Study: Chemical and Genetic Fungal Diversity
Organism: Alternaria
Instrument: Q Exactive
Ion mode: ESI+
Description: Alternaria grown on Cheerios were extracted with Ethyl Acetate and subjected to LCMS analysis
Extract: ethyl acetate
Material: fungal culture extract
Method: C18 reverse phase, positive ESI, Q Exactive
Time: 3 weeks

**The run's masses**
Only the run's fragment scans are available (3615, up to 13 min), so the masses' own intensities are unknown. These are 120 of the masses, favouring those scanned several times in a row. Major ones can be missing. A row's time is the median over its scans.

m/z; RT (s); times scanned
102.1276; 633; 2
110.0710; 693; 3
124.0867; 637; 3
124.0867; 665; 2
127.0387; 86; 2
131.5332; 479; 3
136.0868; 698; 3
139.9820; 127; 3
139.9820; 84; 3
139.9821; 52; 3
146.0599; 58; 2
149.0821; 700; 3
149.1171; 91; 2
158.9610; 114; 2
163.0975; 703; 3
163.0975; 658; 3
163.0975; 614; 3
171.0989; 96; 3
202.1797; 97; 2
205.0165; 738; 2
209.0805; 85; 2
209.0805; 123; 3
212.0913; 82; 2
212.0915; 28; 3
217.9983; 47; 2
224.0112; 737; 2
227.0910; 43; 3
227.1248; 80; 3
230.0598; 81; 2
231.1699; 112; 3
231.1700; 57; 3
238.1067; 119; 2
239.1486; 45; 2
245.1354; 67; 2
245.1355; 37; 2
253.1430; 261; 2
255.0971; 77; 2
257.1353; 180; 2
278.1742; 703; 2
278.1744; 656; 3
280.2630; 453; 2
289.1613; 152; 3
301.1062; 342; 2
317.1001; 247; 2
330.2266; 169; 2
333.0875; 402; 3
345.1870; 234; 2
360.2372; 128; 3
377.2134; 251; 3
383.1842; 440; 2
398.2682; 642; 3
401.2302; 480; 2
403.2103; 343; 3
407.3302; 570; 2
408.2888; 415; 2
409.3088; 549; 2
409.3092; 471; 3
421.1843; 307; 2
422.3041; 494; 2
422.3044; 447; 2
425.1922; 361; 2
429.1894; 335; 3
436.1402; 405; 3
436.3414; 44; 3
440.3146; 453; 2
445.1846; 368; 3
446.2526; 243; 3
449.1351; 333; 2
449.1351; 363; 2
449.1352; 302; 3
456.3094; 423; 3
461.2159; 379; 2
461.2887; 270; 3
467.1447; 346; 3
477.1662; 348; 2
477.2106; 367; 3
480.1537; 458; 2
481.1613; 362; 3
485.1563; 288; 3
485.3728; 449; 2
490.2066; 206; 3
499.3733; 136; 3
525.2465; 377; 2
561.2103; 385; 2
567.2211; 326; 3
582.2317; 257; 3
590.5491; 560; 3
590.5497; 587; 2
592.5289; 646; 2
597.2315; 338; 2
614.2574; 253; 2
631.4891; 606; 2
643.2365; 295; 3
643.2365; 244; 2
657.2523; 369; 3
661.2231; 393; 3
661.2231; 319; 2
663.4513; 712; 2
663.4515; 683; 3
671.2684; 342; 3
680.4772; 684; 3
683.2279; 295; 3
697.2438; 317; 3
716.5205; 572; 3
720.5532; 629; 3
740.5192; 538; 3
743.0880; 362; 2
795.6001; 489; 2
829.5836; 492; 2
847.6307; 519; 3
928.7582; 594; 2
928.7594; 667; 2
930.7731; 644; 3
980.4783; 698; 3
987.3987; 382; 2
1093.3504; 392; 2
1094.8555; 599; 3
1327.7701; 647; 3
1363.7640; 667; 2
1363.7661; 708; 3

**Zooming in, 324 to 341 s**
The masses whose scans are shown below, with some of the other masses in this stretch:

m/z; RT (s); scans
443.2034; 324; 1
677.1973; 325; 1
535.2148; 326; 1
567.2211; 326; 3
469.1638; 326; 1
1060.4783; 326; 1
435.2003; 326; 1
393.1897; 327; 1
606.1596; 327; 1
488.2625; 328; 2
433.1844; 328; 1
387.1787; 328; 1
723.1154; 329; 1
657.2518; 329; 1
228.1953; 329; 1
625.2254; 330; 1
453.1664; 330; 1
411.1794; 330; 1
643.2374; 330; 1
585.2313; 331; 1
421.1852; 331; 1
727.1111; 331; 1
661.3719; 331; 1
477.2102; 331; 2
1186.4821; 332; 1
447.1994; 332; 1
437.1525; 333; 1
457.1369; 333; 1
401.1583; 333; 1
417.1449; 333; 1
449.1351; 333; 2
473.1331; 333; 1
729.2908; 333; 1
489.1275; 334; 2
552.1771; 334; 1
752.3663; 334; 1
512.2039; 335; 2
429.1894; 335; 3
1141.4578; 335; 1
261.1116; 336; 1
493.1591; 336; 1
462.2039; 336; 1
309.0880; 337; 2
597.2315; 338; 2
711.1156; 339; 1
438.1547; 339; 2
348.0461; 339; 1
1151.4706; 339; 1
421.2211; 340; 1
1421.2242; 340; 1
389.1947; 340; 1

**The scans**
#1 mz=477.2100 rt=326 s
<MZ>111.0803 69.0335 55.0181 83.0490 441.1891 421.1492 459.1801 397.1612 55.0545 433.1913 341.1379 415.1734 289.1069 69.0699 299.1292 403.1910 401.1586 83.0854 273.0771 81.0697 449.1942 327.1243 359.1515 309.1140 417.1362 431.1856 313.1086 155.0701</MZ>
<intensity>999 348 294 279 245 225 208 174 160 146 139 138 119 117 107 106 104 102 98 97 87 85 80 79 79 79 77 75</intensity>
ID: Precursor loses 2 H2O to 441.1891, C4H8 to 421.1492. Fragments with one fitting formula: 155.0701 C8H11O3+, 111.0803 C7H11O+, 83.0854 C6H11+, 83.0490 C5H7O+, 81.0697 C6H9+, 69.0699 C5H9+, 69.0335 C4H5O+, 55.0545 C4H7+, 55.0181 C3H3O+. No confident formula. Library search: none.

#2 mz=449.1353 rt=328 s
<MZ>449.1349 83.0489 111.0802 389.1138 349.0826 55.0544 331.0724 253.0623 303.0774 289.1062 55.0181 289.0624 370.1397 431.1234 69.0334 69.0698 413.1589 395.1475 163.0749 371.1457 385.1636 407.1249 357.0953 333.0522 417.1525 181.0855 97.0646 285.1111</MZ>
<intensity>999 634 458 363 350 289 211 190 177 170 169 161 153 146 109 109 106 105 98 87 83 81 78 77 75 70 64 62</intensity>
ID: Precursor loses HCl to 413.1589, C2H2O to 407.1249, C2H4O2 to 389.1138, C6H10O4 to 303.0774. Fragments with one fitting formula: 111.0802 C7H11O+, 97.0646 C6H9O+, 83.0489 C5H7O+, 69.0698 C5H9+, 69.0334 C4H5O+, 55.0544 C4H7+, 55.0181 C3H3O+. Candidate ion formulas, none certain: C23H26ClO7+ 0.30. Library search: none.

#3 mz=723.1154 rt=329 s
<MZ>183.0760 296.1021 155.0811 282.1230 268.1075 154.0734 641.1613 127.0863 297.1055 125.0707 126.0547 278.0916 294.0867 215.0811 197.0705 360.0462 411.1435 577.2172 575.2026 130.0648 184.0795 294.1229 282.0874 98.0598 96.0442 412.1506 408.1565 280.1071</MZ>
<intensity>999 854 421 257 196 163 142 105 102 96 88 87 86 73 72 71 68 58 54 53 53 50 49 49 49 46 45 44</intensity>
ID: Fragments with one fitting formula: 155.0811 C7H11N2O2+, 130.0648 C9H8N+, 127.0863 C6H11N2O+, 126.0547 C6H8NO2+, 125.0707 C6H9N2O+. No confident formula. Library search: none.

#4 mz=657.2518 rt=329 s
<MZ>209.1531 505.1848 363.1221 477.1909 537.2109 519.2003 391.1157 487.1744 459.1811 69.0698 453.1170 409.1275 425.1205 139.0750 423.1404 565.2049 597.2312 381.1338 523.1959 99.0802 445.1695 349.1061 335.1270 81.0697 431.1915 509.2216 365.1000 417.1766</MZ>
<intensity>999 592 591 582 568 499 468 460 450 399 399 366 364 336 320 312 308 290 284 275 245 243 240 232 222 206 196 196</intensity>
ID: The ion is C34H41O13+.
Peak formulas, by exact mass: 69.0698 C5H9+ | 81.0697 C6H9+ | 99.0802 C6H11O+ | 139.0750 C8H11O2+ | 209.1531 C13H21O2+ | 335.1270 C21H19O4+ | 349.1061 C21H17O5+ | 363.1221 C22H19O5+ | 365.1000 C21H17O6+ | 381.1338 C22H21O6+ | 391.1157 C23H19O6+ | 409.1275 C23H21O7+ | 417.1766 C19H29O10+ | 425.1205 C23H21O8+ | 431.1915 C20H31O10+ | 445.1695 C20H29O11+ | 453.1170 C24H21O9+ | 459.1811 C28H27O6+ (loss of C6H14O7) | 477.1909 C28H29O7+ (loss of C6H12O6) | 505.1848 C29H29O8+ (loss of C5H12O5) | 519.2003 C30H31O8+ (loss of C4H10O5) | 523.1959 C29H31O9+ (loss of C5H10O4) | 537.2109 C30H33O9+ (loss of C4H8O4) | 565.2049 C31H33O10+ (loss of C3H8O3) | 597.2312 C32H37O11+ (loss of C2H4O2)

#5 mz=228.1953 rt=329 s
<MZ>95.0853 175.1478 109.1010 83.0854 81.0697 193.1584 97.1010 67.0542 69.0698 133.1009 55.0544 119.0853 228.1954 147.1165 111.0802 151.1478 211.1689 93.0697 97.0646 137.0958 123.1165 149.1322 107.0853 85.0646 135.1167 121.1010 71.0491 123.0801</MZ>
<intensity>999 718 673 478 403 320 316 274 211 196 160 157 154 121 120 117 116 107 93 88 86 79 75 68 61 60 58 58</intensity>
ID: The ion is C13H26NO2+. Class: Fatty Acyls.
Peak formulas, by exact mass: 55.0544 C4H7+ (loss of C9H19NO2) | 67.0542 C5H7+ (loss of C8H19NO2) | 69.0698 C5H9+ (loss of C8H17NO2) | 71.0491 C4H7O+ (loss of C9H19NO) | 81.0697 C6H9+ (loss of C7H17NO2) | 83.0854 C6H11+ (loss of C7H15NO2) | 85.0646 C5H9O+ (loss of C8H17NO) | 93.0697 C7H9+ | 95.0853 C7H11+ (loss of C6H15NO2) | 97.0646 C6H9O+ (loss of C7H17NO) | 97.1010 C7H13+ (loss of C6H13NO2) | 107.0853 C8H11+ | 109.1010 C8H13+ (loss of C5H13NO2) | 111.0802 C7H11O+ (loss of C6H15NO) | 119.0853 C9H11+ | 121.1010 C9H13+ | 123.0801 C8H11O+ | 123.1165 C9H15+ (loss of C4H11NO2) | 133.1009 C10H13+ | 135.1167 C10H15+ | 147.1165 C11H15+ | 149.1322 C11H17+ | 151.1478 C11H19+ (loss of C2H7NO2) | 175.1478 C13H19+ (loss of 2 H2O + NH3) | 193.1584 C13H21O+ (loss of H2O + NH3) | 211.1689 C13H23O2+ (loss of NH3) | 228.1954 precursor

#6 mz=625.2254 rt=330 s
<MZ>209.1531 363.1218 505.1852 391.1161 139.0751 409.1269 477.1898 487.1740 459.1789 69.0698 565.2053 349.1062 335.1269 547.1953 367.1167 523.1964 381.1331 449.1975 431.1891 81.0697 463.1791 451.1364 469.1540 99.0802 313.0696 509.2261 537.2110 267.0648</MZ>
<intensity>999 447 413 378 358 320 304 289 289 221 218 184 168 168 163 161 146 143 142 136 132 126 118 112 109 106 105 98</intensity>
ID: Ion C33H37O12+, likely [M+H]+ of C33H36O12; structure open.
Peak formulas, by exact mass: 69.0698 C5H9+ | 81.0697 C6H9+ | 99.0802 C6H11O+ | 139.0751 C8H11O2+ | 209.1531 C13H21O2+ | 267.0648 C16H11O4+ | 313.0696 C17H13O6+ | 335.1269 C21H19O4+ | 349.1062 C21H17O5+ | 363.1218 C22H19O5+ | 367.1167 C21H19O6+ | 381.1331 C22H21O6+ | 391.1161 C23H19O6+ | 409.1269 C23H21O7+ | 451.1364 C25H23O8+ (loss of C8H14O4) | 459.1789 C28H27O6+ (loss of C5H10O6) | 477.1898 C28H29O7+ (loss of C5H8O5) | 487.1740 C29H27O7+ (loss of C4H10O5) | 505.1852 C29H29O8+ (loss of C4H8O4) | 523.1964 C29H31O9+ (loss of C4H6O3) | 537.2110 C30H33O9+ (loss of C3H4O3) | 547.1953 C31H31O9+ (loss of C2H6O3) | 565.2053 C31H33O10+ (loss of C2H4O2)

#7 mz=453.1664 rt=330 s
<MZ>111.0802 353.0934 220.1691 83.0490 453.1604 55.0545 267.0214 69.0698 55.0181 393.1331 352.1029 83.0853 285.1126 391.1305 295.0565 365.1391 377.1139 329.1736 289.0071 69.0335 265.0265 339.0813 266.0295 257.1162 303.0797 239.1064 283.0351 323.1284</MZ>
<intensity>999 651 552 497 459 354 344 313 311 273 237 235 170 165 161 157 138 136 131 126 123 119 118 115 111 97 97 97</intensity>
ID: Tentative composition C24H25N2O7+. This scan alone may not settle the call.
Peak formulas, by exact mass: 55.0181 C3H3O+ | 55.0545 C4H7+ | 69.0335 C4H5O+ | 69.0698 C5H9+ | 83.0490 C5H7O+ | 83.0853 C6H11+ | 111.0802 C7H11O+ | 239.1064 C16H15O2+ | 257.1162 C16H17O3+ (loss of C8H8N2O4) | 266.0295 C11H8NO7+ (loss of C13H17N) | 285.1126 C17H17O4+ (loss of C7H8N2O3) | 295.0565 C12H11N2O7+ (loss of C12H14) | 323.1284 C20H19O4+ (loss of C4H6N2O3) | 365.1391 C22H21O5+ (loss of C2H4N2O2) | 377.1139 C21H17N2O5+ (loss of C3H8O2) | 393.1331 C23H21O6+ (loss of CH4N2O) | 453.1604 precursor

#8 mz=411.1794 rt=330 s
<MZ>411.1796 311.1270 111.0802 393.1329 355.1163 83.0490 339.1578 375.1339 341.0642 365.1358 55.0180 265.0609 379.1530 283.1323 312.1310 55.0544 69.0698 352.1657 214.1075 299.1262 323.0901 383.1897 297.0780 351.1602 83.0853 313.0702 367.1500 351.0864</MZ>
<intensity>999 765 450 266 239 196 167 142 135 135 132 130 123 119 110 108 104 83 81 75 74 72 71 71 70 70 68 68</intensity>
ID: Tentative composition C24H27O6+.
Peak formulas, by exact mass: 55.0180 C3H3O+ | 55.0544 C4H7+ | 69.0698 C5H9+ | 83.0490 C5H7O+ | 83.0853 C6H11+ | 111.0802 C7H11O+ | 283.1323 C18H19O3+ (loss of C6H8O3) | 299.1262 C18H19O4+ (loss of C6H8O2) | 311.1270 C19H19O4+ (loss of C5H8O2) | 313.0702 C17H13O6+ (loss of C7H14) | 323.0901 C19H15O5+ (loss of C5H12O) | 339.1578 C21H23O4+ (loss of C3H4O2) | 352.1657 C22H24O4+• | 355.1163 C20H19O6+ (loss of C4H8) | 379.1530 C23H23O5+ (loss of CH4O) | 411.1796 precursor

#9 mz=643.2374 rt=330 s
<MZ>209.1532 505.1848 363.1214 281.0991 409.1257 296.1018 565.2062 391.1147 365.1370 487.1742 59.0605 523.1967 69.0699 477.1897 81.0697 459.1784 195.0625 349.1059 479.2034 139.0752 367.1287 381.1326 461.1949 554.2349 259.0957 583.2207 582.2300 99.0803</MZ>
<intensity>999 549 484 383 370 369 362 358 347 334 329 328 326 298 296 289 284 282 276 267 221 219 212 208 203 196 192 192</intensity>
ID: Ion C33H39O13+, likely [M+H]+ of C33H38O13; structure open.
Peak formulas, by exact mass: 69.0699 C5H9+ | 81.0697 C6H9+ | 99.0803 C6H11O+ | 139.0752 C8H11O2+ | 209.1532 C13H21O2+ | 259.0957 C15H15O4+ | 349.1059 C21H17O5+ | 363.1214 C22H19O5+ | 365.1370 C22H21O5+ | 381.1326 C22H21O6+ | 409.1257 C23H21O7+ | 459.1784 C28H27O6+ (loss of C5H12O7) | 461.1949 C28H29O6+ (loss of C5H10O7) | 477.1897 C28H29O7+ (loss of C5H10O6) | 479.2034 C28H31O7+ (loss of C5H8O6) | 505.1848 C29H29O8+ (loss of C4H10O5) | 523.1967 C29H31O9+ (loss of C4H8O4) | 565.2062 C31H33O10+ (loss of C2H6O3)

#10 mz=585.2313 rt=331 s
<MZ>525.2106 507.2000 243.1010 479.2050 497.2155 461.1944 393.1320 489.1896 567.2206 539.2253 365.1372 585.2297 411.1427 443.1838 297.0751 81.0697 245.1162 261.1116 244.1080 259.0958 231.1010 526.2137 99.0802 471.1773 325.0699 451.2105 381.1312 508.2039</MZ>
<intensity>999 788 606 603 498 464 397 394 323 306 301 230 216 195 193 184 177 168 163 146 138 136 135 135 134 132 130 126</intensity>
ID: The ion is C31H37O11+.
Peak formulas, by exact mass: 81.0697 C6H9+ | 99.0802 C6H11O+ | 231.1010 C14H15O3+ | 243.1010 C15H15O3+ | 244.1080 C15H16O3+• | 245.1162 C15H17O3+ | 259.0958 C15H15O4+ | 261.1116 C15H17O4+ | 297.0751 C17H13O5+ | 325.0699 C18H13O6+ | 365.1372 C22H21O5+ | 381.1312 C22H21O6+ | 393.1320 C23H21O6+ (loss of C8H16O5) | 411.1427 C23H23O7+ (loss of C8H14O4) | 443.1838 C28H27O5+ | 451.2105 C27H31O6+ (loss of C4H6O5) | 461.1944 C28H29O6+ (loss of C3H8O5) | 471.1773 C29H27O6+ | 479.2050 C28H31O7+ (loss of C3H6O4) | 489.1896 C29H29O7+ | 497.2155 C28H33O8+ (loss of C3H4O3) | 507.2000 C29H31O8+ (loss of C2H6O3) | 525.2106 C29H33O9+ (loss of C2H4O2) | 539.2253 C30H35O9+ (loss of CH2O2) | 567.2206 C31H35O10+ (loss of H2O) | 585.2297 precursor

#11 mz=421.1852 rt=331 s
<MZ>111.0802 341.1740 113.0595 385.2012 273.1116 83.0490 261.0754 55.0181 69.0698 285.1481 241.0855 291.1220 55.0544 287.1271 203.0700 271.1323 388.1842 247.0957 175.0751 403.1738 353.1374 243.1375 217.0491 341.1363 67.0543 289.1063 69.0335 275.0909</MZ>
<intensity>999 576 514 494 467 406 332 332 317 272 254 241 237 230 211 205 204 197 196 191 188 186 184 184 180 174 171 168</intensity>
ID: Ion C22H29O8+, likely [M+H]+ of C22H28O8; structure open.
Peak formulas, by exact mass: 55.0181 C3H3O+ | 55.0544 C4H7+ | 67.0543 C5H7+ | 69.0335 C4H5O+ | 69.0698 C5H9+ | 83.0490 C5H7O+ | 111.0802 C7H11O+ | 113.0595 C6H9O2+ | 175.0751 C11H11O2+ | 203.0700 C12H11O3+ | 217.0491 C12H9O4+ | 241.0855 C15H13O3+ (loss of C7H16O5) | 243.1375 C16H19O2+ (loss of C6H10O6) | 247.0957 C14H15O4+ (loss of C8H14O4) | 261.0754 C14H13O5+ (loss of C8H16O3) | 271.1323 C17H19O3+ (loss of C5H10O5) | 273.1116 C16H17O4+ (loss of C6H12O4) | 275.0909 C15H15O5+ (loss of C7H14O3) | 285.1481 C18H21O3+ (loss of C4H8O5) | 287.1271 C17H19O4+ (loss of C5H10O4) | 289.1063 C16H17O5+ (loss of C6H12O3) | 291.1220 C16H19O5+ (loss of C6H10O3) | 341.1363 C20H21O5+ | 341.1740 C21H25O4+ (loss of CH4O4) | 353.1374 C21H21O5+ | 403.1738 C22H27O7+ (loss of H2O)

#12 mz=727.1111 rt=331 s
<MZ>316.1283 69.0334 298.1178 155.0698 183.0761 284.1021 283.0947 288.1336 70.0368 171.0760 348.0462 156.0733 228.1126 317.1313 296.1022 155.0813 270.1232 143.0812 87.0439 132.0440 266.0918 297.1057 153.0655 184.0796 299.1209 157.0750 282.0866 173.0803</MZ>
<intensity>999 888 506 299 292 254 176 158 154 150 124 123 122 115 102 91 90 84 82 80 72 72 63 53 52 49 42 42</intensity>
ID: Fragments with one fitting formula: 171.0760 C7H11N2O3+, 155.0813 C7H11N2O2+, 155.0698 C8H11O3+, 153.0655 C7H9N2O2+, 143.0812 C6H11N2O2+, 87.0439 C4H7O2+, 69.0334 C4H5O+. No confident formula. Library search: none.

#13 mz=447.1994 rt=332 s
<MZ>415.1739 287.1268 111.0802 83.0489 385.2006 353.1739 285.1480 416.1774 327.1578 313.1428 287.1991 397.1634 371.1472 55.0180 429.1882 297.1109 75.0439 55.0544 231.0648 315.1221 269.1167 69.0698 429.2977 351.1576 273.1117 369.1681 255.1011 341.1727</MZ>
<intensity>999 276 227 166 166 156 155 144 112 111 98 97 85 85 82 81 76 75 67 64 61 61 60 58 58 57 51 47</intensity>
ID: Tentative composition C24H31O8+.
Peak formulas, by exact mass: 55.0180 C3H3O+ | 55.0544 C4H7+ | 69.0698 C5H9+ | 75.0439 C3H7O2+ | 83.0489 C5H7O+ | 111.0802 C7H11O+ | 231.0648 C13H11O4+ | 255.1011 C16H15O3+ (loss of C8H16O5) | 269.1167 C17H17O3+ (loss of C7H14O5) | 273.1117 C16H17O4+ (loss of C8H14O4) | 285.1480 C18H21O3+ (loss of C6H10O5) | 287.1268 C17H19O4+ (loss of C7H12O4) | 287.1991 C19H27O2+ (loss of C5H4O6) | 297.1109 C18H17O4+ (loss of C6H14O4) | 313.1428 C19H21O4+ (loss of C5H10O4) | 315.1221 C18H19O5+ (loss of C6H12O3) | 327.1578 C20H23O4+ (loss of C4H8O4) | 341.1727 C21H25O4+ (loss of C3H6O4) | 351.1576 C22H23O4+ | 353.1739 C22H25O4+ (loss of C2H6O4) | 369.1681 C22H25O5+ (loss of C2H6O3) | 371.1472 C21H23O6+ (loss of C3H8O2) | 385.2006 C23H29O5+ (loss of CH2O3) | 397.1634 C23H25O6+ | 415.1739 C23H27O7+ (loss of CH4O) | 429.1882 C24H29O7+ (loss of H2O)
Structure candidates for C24H30O8 [M+H]+, most likely first: COC(=O)CC1C2(C)C3=C(C)C(=O)CC3OC2C(O)C2C(C)(C(=O)OC)C=CC(=O)C21C 0.14 | COC(=O)C1C(O)C2=CC(=O)CCC2(C)C23OC2CC2(C)C(CCC24CC(O)C(=O)O4)C13 0.09 | something else 0.77

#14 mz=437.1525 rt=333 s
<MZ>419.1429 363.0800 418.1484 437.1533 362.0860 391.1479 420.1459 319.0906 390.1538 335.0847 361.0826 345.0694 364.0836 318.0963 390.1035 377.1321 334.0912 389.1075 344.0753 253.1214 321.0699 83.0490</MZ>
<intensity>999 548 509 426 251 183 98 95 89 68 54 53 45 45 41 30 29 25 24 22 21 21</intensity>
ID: Precursor loses H2O to 419.1429, CH2O2 to 391.1479. No confident formula. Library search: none.

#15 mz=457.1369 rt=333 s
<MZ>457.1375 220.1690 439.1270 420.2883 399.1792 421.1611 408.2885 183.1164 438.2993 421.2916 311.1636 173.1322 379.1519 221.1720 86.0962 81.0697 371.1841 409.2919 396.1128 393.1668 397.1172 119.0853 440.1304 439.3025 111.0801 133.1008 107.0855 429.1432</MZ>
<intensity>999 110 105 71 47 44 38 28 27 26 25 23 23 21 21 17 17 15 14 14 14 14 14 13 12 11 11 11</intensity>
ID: Precursor loses H2O to 439.1270, HCl to 421.1611, C2H4O2 to 397.1172. Fragments with one fitting formula: 173.1322 C13H17+, 133.1008 C10H13+, 119.0853 C9H11+, 111.0801 C7H11O+, 107.0855 C8H11+, 86.0962 C5H12N+, 81.0697 C6H9+. Often a marker: 86.0962 (leucine or isoleucine immonium); isomers are possible. No confident formula. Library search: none.

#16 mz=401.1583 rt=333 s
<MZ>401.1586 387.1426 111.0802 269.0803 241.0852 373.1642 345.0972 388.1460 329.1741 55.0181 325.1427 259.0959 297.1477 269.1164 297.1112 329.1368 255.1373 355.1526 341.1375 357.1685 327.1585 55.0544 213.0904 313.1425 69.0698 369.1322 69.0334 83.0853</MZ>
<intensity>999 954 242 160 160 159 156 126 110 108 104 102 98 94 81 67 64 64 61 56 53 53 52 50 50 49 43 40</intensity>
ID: The ion is C22H25O7+.
Peak formulas, by exact mass: 55.0181 C3H3O+ | 55.0544 C4H7+ | 69.0334 C4H5O+ | 69.0698 C5H9+ | 83.0853 C6H11+ | 111.0802 C7H11O+ | 213.0904 C14H13O2+ (loss of C8H12O5) | 241.0852 C15H13O3+ (loss of C7H12O4) | 255.1373 C17H19O2+ (loss of C5H6O5) | 259.0959 C15H15O4+ (loss of C7H10O3) | 269.0803 C16H13O4+ (loss of C6H12O3) | 269.1164 C17H17O3+ (loss of C5H8O4) | 297.1112 C18H17O4+ (loss of C4H8O3) | 297.1477 C19H21O3+ (loss of C3H4O4) | 313.1425 C19H21O4+ (loss of C3H4O3) | 325.1427 C20H21O4+ (loss of C2H4O3) | 327.1585 C20H23O4+ (loss of C2H2O3) | 329.1368 C19H21O5+ (loss of C3H4O2) | 329.1741 C20H25O4+ (loss of C2O3) | 341.1375 C20H21O5+ (loss of C2H4O2) | 345.0972 C18H17O7+ (loss of C4H8) | 355.1526 C21H23O5+ (loss of CH2O2) | 357.1685 C21H25O5+ (loss of CO2) | 369.1322 C21H21O6+ (loss of CH4O) | 373.1642 C21H25O6+ (loss of CO) | 387.1426 C21H23O7+ (loss of CH2) | 401.1586 precursor

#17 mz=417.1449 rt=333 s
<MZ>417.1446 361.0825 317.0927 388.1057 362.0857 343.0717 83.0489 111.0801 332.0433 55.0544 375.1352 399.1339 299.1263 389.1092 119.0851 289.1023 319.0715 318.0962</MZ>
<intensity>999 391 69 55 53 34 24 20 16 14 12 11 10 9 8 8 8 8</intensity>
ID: Tentative composition C19H26N2NaO5S+.
Peak formulas, by exact mass: 83.0489 C5H7O+ | 111.0801 C7H11O+ | 317.0927 C14H18N2NaO3S+ (loss of C5H8O2) | 343.0717 C15H16N2NaO4S+ (loss of C4H10O) | 361.0825 C15H18N2NaO5S+ (loss of C4H8) | 388.1057 C17H21N2NaO5S+• | 417.1446 precursor

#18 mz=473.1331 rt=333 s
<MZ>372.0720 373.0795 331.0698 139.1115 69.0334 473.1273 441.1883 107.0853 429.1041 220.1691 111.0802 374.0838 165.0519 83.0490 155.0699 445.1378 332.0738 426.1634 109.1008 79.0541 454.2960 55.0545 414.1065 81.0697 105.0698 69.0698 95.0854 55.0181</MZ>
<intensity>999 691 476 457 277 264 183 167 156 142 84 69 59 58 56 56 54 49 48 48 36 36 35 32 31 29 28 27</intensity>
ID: [M+Na]+ of C23H27ClO7; best candidate, uncertain: Empagliflozin, OCC1OC(c2ccc(Cl)c(Cc3ccc(OC4CCOC4)cc3)c2)C(O)C(O)C1O.
Peak formulas, by exact mass: 69.0334 C4H5O+ | 79.0541 C6H7+ | 83.0490 C5H7O+ | 107.0853 C8H11+ | 109.1008 C8H13+ | 111.0802 C7H11O+ | 139.1115 C9H15O+ | 155.0699 C8H11O3+ | 165.0519 C7H10NaO3+ | 331.0698 C16H17ClNaO4+ (loss of C7H10O3) | 372.0720 C18H18ClNaO5+• | 373.0795 C18H19ClNaO5+ (loss of C5H8O2) | 445.1378 C22H27ClNaO6+ (loss of CO) | 473.1273 precursor
Structure candidates for C23H27ClO7 [M+Na]+, most likely first: Empagliflozin, OCC1OC(c2ccc(Cl)c(Cc3ccc(OC4CCOC4)cc3)c2)C(O)C(O)C1O 0.57 | something else 0.43

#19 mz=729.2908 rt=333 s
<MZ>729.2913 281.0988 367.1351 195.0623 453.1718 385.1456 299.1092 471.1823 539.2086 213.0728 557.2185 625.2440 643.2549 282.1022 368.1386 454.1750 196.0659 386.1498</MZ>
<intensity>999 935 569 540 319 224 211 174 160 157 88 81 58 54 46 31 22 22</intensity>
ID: Ion C32H50NaO17+, likely [M+Na]+ of C32H50O17; structure open.
Peak formulas, by exact mass: 195.0623 C8H12NaO4+ | 213.0728 C8H14NaO5+ | 281.0988 C12H18NaO6+ | 299.1092 C12H20NaO7+ | 367.1351 C16H24NaO8+ | 385.1456 C16H26NaO9+ | 453.1718 C20H30NaO10+ | 471.1823 C20H32NaO11+ | 539.2086 C24H36NaO12+ (loss of C8H14O5) | 557.2185 C24H38NaO13+ (loss of C8H12O4) | 625.2440 C28H42NaO14+ (loss of C4H8O3) | 643.2549 C28H44NaO15+ (loss of C4H6O2) | 729.2913 precursor
Structure candidates for C32H50O17 [M+Na]+, most likely first: CC(O)CC(=O)OC(C)CC(=O)OC(C)CC(=O)OC(C)CC(=O)OC(C)CC(=O)OC(C)CC(=O)OC(C)CC(=O)OC(C)CC(=O)O (in silico) 0.23 | something else 0.77

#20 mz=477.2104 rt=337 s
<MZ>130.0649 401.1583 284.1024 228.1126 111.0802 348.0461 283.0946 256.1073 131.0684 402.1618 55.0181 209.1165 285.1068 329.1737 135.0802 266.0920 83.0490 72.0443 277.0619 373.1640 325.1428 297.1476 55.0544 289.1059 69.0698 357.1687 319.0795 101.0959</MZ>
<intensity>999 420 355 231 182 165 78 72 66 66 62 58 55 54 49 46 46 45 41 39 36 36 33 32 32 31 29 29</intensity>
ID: Tentative composition C25H33O9+. This ion alone may not settle the call.

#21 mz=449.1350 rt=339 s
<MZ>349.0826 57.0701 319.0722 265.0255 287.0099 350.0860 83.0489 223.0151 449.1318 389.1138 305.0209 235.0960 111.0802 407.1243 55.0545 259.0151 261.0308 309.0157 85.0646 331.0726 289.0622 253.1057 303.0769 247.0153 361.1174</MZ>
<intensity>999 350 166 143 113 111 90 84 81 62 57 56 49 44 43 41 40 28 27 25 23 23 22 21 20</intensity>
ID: Fragments with one fitting formula: 83.0489 C5H7O+, 57.0701 C4H9+. Candidate ion formulas, none certain: C23H26ClO7+ 0.14. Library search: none.

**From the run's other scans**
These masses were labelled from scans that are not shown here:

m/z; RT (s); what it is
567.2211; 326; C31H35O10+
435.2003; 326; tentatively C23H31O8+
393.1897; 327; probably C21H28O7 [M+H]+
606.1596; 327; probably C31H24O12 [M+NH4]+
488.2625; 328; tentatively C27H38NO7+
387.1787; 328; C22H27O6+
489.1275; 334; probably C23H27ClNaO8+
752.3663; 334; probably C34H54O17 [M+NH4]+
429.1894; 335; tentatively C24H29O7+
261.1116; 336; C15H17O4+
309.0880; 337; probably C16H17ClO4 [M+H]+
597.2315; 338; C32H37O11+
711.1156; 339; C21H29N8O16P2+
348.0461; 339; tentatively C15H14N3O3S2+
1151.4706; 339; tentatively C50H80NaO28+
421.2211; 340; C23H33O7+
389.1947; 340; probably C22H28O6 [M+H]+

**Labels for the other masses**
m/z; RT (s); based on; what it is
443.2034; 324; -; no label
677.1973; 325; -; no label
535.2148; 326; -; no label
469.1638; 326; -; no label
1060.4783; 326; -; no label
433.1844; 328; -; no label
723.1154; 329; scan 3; no label
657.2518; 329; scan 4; C34H41O13+
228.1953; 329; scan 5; C13H26NO2+
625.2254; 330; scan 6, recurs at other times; probably C33H36O12 [M+H]+ (perhaps background, or a peak's tail)
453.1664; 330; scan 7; tentatively C24H25N2O7+
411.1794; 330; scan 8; tentatively C24H27O6+
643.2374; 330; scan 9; probably C33H38O13 [M+H]+
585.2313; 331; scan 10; C31H37O11+
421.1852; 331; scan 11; probably C22H28O8 [M+H]+
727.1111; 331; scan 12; no label
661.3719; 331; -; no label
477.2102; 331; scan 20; tentatively C25H33O9+
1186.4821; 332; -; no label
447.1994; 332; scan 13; tentatively C24H31O8+
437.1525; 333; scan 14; no label
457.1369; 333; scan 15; no label
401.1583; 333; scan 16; C22H25O7+
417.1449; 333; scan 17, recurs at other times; tentatively C19H26N2NaO5S+ (perhaps background, or a peak's tail)
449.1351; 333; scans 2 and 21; no label
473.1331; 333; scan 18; tentatively Empagliflozin, C23H27ClO7 [M+Na]+
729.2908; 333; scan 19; probably C32H50O17 [M+Na]+
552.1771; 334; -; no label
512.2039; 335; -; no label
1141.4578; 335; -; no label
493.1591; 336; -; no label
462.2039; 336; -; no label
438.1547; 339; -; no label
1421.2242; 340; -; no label